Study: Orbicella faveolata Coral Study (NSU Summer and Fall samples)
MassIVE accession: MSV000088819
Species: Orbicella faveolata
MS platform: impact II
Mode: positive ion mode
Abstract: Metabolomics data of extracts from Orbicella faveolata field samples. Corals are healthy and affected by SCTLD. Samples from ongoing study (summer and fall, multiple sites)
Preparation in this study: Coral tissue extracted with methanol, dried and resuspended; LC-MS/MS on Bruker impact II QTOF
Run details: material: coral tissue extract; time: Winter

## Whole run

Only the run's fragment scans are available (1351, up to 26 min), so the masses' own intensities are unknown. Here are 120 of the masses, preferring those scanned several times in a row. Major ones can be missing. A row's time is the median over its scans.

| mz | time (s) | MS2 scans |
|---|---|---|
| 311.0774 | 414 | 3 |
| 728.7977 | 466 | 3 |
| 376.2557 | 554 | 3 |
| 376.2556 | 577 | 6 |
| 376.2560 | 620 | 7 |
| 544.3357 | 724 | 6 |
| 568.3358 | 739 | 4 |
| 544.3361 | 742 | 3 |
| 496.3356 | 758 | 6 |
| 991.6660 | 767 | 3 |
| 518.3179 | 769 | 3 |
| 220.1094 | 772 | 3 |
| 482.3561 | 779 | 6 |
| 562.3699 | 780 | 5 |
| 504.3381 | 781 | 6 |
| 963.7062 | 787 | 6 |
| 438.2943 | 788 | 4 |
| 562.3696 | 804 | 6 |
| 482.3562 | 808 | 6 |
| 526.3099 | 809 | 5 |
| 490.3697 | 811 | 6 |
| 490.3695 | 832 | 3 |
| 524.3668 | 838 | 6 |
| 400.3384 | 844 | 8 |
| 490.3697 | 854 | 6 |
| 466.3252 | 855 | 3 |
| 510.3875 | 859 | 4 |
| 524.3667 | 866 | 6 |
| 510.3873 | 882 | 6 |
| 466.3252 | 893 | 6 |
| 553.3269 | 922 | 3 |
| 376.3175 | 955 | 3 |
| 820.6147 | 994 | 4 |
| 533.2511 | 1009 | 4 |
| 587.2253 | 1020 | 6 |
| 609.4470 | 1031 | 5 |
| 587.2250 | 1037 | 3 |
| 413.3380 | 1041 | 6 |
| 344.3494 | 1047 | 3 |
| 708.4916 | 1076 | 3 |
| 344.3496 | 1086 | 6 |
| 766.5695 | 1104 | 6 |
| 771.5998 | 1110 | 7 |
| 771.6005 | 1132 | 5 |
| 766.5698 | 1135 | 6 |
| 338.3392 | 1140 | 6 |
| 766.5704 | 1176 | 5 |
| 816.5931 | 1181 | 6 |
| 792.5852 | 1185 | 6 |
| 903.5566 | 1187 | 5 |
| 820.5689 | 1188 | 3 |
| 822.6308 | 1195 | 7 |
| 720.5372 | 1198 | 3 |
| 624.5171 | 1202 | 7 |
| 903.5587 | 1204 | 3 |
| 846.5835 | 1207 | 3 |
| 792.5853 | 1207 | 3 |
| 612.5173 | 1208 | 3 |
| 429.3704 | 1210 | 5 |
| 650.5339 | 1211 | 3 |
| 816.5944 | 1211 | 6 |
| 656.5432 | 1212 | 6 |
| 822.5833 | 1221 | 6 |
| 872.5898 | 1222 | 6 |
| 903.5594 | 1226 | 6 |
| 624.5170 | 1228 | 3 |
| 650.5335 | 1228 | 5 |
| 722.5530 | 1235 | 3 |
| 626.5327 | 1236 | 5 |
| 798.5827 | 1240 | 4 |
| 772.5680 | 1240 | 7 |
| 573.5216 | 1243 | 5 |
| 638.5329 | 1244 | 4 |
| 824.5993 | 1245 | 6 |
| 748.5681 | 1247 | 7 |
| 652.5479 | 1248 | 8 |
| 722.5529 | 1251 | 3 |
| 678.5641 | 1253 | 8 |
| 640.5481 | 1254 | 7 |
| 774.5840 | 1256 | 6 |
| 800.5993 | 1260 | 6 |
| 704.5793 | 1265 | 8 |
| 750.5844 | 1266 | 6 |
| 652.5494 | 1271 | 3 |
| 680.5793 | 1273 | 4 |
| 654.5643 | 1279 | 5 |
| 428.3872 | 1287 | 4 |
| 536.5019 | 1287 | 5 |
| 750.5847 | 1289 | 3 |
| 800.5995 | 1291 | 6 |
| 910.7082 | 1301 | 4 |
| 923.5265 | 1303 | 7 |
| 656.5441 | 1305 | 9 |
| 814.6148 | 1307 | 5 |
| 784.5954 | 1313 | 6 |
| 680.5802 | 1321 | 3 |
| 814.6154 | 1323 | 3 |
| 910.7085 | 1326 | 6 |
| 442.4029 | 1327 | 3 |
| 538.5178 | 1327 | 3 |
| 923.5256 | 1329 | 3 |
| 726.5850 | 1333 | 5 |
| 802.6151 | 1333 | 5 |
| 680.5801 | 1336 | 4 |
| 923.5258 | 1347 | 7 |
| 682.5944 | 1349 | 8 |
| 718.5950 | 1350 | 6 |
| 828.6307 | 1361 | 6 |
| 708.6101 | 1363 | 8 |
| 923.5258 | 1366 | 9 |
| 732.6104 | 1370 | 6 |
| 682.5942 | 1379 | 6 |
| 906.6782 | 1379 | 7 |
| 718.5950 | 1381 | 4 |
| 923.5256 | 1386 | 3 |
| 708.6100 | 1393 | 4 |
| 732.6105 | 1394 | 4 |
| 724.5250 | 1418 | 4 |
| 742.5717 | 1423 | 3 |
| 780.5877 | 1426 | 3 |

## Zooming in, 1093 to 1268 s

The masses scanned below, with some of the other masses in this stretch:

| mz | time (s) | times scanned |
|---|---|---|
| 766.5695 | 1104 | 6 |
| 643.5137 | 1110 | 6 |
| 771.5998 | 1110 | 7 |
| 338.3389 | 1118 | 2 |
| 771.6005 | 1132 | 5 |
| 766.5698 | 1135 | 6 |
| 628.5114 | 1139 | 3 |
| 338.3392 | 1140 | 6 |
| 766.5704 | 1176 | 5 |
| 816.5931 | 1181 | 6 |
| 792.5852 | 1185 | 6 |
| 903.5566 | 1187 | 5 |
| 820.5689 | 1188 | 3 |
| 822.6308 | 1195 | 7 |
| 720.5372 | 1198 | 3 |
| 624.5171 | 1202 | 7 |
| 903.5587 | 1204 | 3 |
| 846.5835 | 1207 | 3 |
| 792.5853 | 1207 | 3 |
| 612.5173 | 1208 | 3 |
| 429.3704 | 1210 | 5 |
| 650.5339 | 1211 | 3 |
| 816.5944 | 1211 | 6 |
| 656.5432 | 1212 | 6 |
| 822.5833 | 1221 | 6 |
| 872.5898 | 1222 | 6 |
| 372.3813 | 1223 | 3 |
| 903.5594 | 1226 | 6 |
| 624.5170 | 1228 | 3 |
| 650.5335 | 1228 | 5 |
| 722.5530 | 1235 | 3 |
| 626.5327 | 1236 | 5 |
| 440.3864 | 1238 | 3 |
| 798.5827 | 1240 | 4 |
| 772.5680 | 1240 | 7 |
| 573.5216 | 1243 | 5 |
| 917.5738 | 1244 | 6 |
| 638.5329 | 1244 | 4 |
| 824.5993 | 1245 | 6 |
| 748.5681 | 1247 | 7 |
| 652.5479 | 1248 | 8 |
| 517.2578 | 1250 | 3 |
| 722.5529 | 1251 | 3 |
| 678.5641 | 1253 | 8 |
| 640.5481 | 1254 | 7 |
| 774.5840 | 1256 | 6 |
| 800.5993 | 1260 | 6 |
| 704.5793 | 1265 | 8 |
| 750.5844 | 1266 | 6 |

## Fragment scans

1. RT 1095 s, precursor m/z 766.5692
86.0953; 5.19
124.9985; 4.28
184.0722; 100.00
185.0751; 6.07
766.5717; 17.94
ether phosphatidylcholine; PC O-36:5; C44H80NO7P; [M+H]+.
Assigned peaks:
  766.5717 C44H81NO7P+ precursor
  124.9985 C2H6O4P+
  86.0953 C5H12N+

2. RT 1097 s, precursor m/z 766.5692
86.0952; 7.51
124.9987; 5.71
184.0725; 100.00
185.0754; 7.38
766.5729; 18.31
Level 3: PC O-36:5 | C44H80NO7P | [M+H]+.
Assigned peaks:
  766.5729 C44H81NO7P+ precursor
  124.9987 C2H6O4P+
  86.0952 C5H12N+

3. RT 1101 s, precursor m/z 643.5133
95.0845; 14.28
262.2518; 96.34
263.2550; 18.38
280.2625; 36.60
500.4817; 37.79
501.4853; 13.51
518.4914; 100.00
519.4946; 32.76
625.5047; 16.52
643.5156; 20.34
Ion formula probably C36H72N2O5P+.
Assigned peaks:
  643.5156 C36H72N2O5P+ precursor
  625.5047 C36H70N2O4P+ (H2O lost)
  518.4914 C34H64NO2+
  500.4817 C34H62NO+
  280.2625 C18H34NO+
  262.2518 C18H32N+
  95.0845 C7H11+
Structure candidates for C36H71N2O5P [M+H]+, most likely first:
  CCCCCCCCCC=CCCC=CC(O)C(COP(=O)(O)CCN)NC(=O)CCCCCCCCCCCCCCC 0.57
  something else 0.43

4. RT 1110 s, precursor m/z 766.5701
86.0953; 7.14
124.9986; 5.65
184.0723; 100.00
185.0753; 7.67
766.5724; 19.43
Level 3: PC O-36:5 | C44H80NO7P | [M+H]+. Only the total of carbons and double bonds is known.
Assigned peaks:
  766.5724 C44H81NO7P+ precursor
  124.9986 C2H6O4P+
  86.0953 C5H12N+

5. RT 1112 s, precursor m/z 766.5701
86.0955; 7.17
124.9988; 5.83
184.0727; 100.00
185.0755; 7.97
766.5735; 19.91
Level 3: PC O-36:5 | C44H80NO7P | [M+H]+.
Assigned peaks:
  766.5735 C44H81NO7P+ precursor
  124.9988 C2H6O4P+
  86.0955 C5H12N+

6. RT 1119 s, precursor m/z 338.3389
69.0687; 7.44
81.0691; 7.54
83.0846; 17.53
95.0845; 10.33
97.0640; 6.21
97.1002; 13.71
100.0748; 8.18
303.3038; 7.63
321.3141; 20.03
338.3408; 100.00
C22H44NO+; most likely C22H43NO as [M+H]+. No structure assigned. Likely class: Fatty Acyls.
Assigned peaks:
  338.3408 C22H44NO+ precursor
  321.3141 C22H41O+ (NH3 lost)
  303.3038 C22H39+ (H2O + NH3 lost)
  100.0748 C5H10NO+
  97.1002 C7H13+
  97.0640 C6H9O+
  95.0845 C7H11+
  83.0846 C6H11+
  81.0691 C6H9+
  69.0687 C5H9+

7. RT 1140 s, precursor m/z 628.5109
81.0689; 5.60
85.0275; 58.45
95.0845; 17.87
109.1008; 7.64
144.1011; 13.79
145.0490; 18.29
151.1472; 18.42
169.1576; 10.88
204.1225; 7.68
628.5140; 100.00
Low-mass fragments fit 151.1472 C11H19+, 109.1008 C8H13+, 95.0845 C7H11+, 85.0275 C4H5O2+.

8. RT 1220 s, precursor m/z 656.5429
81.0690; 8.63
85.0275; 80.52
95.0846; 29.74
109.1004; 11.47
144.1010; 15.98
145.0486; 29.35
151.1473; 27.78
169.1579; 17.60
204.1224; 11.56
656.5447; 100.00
Low-mass fragments fit 151.1473 C11H19+, 109.1004 C8H13+, 95.0846 C7H11+, 85.0275 C4H5O2+, 81.0690 C6H9+.

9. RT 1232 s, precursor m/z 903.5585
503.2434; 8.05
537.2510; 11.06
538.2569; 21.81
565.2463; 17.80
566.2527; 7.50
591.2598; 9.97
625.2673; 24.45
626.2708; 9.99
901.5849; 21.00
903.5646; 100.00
Ion formula probably C55H75N4O7+. Likely class: Tetrapyrroles and derivatives.
Assigned peaks:
  903.5646 C55H75N4O7+ precursor
  591.2598 C35H35N4O5+
  566.2527 C35H36NO6+
  538.2569 C34H36NO5+
  537.2510 C30H37N2O7+

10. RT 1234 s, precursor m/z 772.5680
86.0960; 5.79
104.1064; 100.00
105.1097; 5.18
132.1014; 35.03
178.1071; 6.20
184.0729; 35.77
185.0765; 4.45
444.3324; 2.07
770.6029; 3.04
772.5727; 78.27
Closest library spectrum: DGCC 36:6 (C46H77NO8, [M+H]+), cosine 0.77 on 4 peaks; too weak to name it. Low-mass fragments fit 104.1064 C5H14NO+, 86.0960 C5H12N+. Commonly read as 104.1064 (choline), though other structures fit.

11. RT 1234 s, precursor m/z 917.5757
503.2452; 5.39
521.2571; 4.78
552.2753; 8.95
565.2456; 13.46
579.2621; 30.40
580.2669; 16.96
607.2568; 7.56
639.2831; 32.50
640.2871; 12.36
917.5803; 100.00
Ion formula probably C56H77N4O7+. This scan alone may not settle the call.
Assigned peaks:
  917.5803 C56H77N4O7+ precursor
  580.2669 C36H38NO6+
  521.2571 C30H37N2O6+

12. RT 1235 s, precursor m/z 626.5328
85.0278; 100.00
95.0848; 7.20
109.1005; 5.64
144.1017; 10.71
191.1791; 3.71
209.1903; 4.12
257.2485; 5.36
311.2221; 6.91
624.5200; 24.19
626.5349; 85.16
Candidate ion formulas, none certain: C37H72NO6+ 0.58. Under C37H72NO6+: fragment formulas: 109.1005 C8H13+, 95.0848 C7H11+, 85.0278 C4H5O2+.

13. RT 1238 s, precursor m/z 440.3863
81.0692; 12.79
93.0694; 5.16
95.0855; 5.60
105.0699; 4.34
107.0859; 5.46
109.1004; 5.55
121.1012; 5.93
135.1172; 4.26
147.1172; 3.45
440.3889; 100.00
Ion formula probably C30H50NO+. This scan alone may not settle the call.
Assigned peaks:
  440.3889 C30H50NO+ precursor
  135.1172 C10H15+
  121.1012 C9H13+
  109.1004 C8H13+
  107.0859 C8H11+
  105.0699 C8H9+
  95.0855 C7H11+
  93.0694 C7H9+
  81.0692 C6H9+

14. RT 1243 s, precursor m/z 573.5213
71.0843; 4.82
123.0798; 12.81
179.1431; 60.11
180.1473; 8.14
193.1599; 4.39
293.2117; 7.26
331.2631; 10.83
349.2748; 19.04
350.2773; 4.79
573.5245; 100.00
Low-mass fragments fit 71.0843 C5H11+.

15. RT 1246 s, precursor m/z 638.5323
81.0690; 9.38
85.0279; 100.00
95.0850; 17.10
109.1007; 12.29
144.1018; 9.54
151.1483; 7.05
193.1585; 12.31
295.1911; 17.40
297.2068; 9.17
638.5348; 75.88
Candidate ion formulas, none certain: C38H72NO6+ 0.48. Low-mass fragments fit 151.1483 C11H19+, 144.1018 C7H14NO2+, 109.1007 C8H13+, 95.0850 C7H11+, 85.0279 C4H5O2+, 81.0690 C6H9+.

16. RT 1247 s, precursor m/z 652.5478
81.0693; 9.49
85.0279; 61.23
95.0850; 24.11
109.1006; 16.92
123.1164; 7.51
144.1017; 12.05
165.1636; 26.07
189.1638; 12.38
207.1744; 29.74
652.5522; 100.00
C39H74NO6+; most likely C39H74NO6 as [M]+. No structure assigned. This scan alone may not settle the call.
Assigned peaks:
  652.5522 C39H74NO6+ precursor
  207.1744 C14H23O+
  189.1638 C14H21+
  165.1636 C12H21+
  144.1017 C7H14NO2+
  123.1164 C9H15+
  109.1006 C8H13+
  95.0850 C7H11+
  85.0279 C4H5O2+
  81.0693 C6H9+

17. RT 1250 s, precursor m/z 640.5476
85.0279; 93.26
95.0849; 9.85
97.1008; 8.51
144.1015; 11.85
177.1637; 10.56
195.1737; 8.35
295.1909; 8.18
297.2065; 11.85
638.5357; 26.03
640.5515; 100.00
Candidate ion formulas, none certain: C38H74NO6+ 0.76. Under C38H74NO6+: fragments: 195.1737 C13H23O+, 177.1637 C13H21+, 97.1008 C7H13+, 95.0849 C7H11+, 85.0279 C4H5O2+.

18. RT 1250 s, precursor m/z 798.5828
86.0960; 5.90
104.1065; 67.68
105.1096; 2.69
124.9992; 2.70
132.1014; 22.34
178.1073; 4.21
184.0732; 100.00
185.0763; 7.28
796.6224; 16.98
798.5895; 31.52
Low-mass fragments fit 104.1065 C5H14NO+, 86.0960 C5H12N+. Commonly read as 104.1065 (choline), though other structures fit.

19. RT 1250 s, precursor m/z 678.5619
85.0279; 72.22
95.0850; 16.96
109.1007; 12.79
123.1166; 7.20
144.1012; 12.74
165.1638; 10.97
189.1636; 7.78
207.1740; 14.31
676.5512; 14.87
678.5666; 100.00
C41H76NO6+; most likely C41H76NO6 as [M]+. No structure assigned. This scan alone may not settle the call.
Assigned peaks:
  678.5666 C41H76NO6+ precursor
  207.1740 C14H23O+
  189.1636 C14H21+
  165.1638 C12H21+
  144.1012 C7H14NO2+
  123.1166 C9H15+
  109.1007 C8H13+
  95.0850 C7H11+
  85.0279 C4H5O2+

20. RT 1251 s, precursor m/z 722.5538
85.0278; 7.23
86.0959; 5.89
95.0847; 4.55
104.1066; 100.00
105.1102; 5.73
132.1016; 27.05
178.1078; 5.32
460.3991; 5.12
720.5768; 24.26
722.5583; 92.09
Candidate ion formulas, none certain: C42H76NO8+ 0.46. Low-mass fragments fit 104.1066 C5H14NO+, 86.0959 C5H12N+, 85.0278 C4H5O2+. Commonly read as 104.1066 (choline), though other structures fit.

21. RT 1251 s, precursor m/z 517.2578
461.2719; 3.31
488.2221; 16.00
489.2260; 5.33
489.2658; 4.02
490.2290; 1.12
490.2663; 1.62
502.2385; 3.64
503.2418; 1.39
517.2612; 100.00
Candidate ion formulas, none certain: C25H41O11+ 0.11. Mass differences fit CO to 489.2658.

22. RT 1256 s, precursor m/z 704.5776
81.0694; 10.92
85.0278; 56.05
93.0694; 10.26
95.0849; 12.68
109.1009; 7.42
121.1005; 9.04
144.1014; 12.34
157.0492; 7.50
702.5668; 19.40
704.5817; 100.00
Candidate ion formulas, none certain: C43H78NO6+ 0.56. Under C43H78NO6+: fragments: 157.0492 C7H9O4+, 121.1005 C9H13+, 109.1009 C8H13+, 95.0849 C7H11+, 93.0694 C7H9+, 85.0278 C4H5O2+, 81.0694 C6H9+.

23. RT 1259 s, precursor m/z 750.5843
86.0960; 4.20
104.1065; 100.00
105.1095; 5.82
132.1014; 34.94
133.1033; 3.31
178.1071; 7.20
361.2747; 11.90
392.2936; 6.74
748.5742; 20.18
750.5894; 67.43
C44H80NO8+; most likely C44H79NO8 as [M+H]+. No structure assigned. Likely class: Glycerolipids.
Assigned peaks:
  750.5894 C44H80NO8+ precursor
  392.2936 C27H38NO+
  178.1071 C7H16NO4+
  132.1014 C6H14NO2+
  104.1065 C5H14NO+
  86.0960 C5H12N+

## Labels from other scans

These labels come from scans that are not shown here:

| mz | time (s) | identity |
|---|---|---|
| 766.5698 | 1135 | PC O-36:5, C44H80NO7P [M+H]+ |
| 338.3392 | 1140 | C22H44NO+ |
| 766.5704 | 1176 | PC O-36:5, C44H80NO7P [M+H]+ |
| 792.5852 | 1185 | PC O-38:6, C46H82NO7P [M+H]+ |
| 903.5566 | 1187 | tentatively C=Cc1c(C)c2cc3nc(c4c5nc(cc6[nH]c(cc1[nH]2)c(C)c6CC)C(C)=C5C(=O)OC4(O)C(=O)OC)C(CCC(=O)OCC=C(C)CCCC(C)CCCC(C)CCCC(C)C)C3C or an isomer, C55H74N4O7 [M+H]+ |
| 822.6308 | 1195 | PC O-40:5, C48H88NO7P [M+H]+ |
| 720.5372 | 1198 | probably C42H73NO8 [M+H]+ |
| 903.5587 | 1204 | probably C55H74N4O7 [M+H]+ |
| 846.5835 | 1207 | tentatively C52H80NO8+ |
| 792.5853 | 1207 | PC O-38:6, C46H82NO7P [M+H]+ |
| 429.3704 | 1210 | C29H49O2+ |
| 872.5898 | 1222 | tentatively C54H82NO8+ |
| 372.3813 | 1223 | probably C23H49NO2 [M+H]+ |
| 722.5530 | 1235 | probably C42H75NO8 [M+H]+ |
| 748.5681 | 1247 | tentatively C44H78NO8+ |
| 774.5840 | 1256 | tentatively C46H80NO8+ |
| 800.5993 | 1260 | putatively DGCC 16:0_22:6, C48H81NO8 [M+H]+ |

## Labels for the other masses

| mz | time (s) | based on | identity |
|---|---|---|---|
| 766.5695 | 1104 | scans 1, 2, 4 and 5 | PC O-36:5, C44H80NO7P [M+H]+ |
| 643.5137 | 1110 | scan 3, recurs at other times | tentatively C36H72N2O5P+ (perhaps background, or a peak's tail) |
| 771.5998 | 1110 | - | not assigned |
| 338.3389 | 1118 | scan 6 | probably C22H43NO [M+H]+ |
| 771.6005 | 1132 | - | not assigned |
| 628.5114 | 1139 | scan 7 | not assigned |
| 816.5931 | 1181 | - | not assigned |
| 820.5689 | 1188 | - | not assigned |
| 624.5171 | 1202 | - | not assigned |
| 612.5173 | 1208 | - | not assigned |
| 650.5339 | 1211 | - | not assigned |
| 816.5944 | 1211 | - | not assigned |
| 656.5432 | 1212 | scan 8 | not assigned |
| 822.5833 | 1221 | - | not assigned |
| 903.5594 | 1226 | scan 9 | tentatively C55H75N4O7+ |
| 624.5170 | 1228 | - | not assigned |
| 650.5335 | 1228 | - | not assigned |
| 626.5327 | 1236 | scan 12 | not assigned |
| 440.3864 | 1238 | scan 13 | tentatively C30H50NO+ |
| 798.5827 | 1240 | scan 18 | not assigned |
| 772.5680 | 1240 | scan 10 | not assigned |
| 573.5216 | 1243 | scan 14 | not assigned |
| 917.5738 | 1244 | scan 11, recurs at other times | tentatively C56H77N4O7+ (perhaps background, or a peak's tail) |
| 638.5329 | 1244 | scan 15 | not assigned |
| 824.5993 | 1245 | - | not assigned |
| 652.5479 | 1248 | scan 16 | probably C39H74NO6 [M]+ |
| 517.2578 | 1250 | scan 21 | not assigned |
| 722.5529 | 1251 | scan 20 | not assigned |
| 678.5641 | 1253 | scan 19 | probably C41H76NO6 [M]+ |
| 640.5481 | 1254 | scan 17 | not assigned |
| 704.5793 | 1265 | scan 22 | not assigned |
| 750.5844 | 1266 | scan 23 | probably C44H79NO8 [M+H]+ |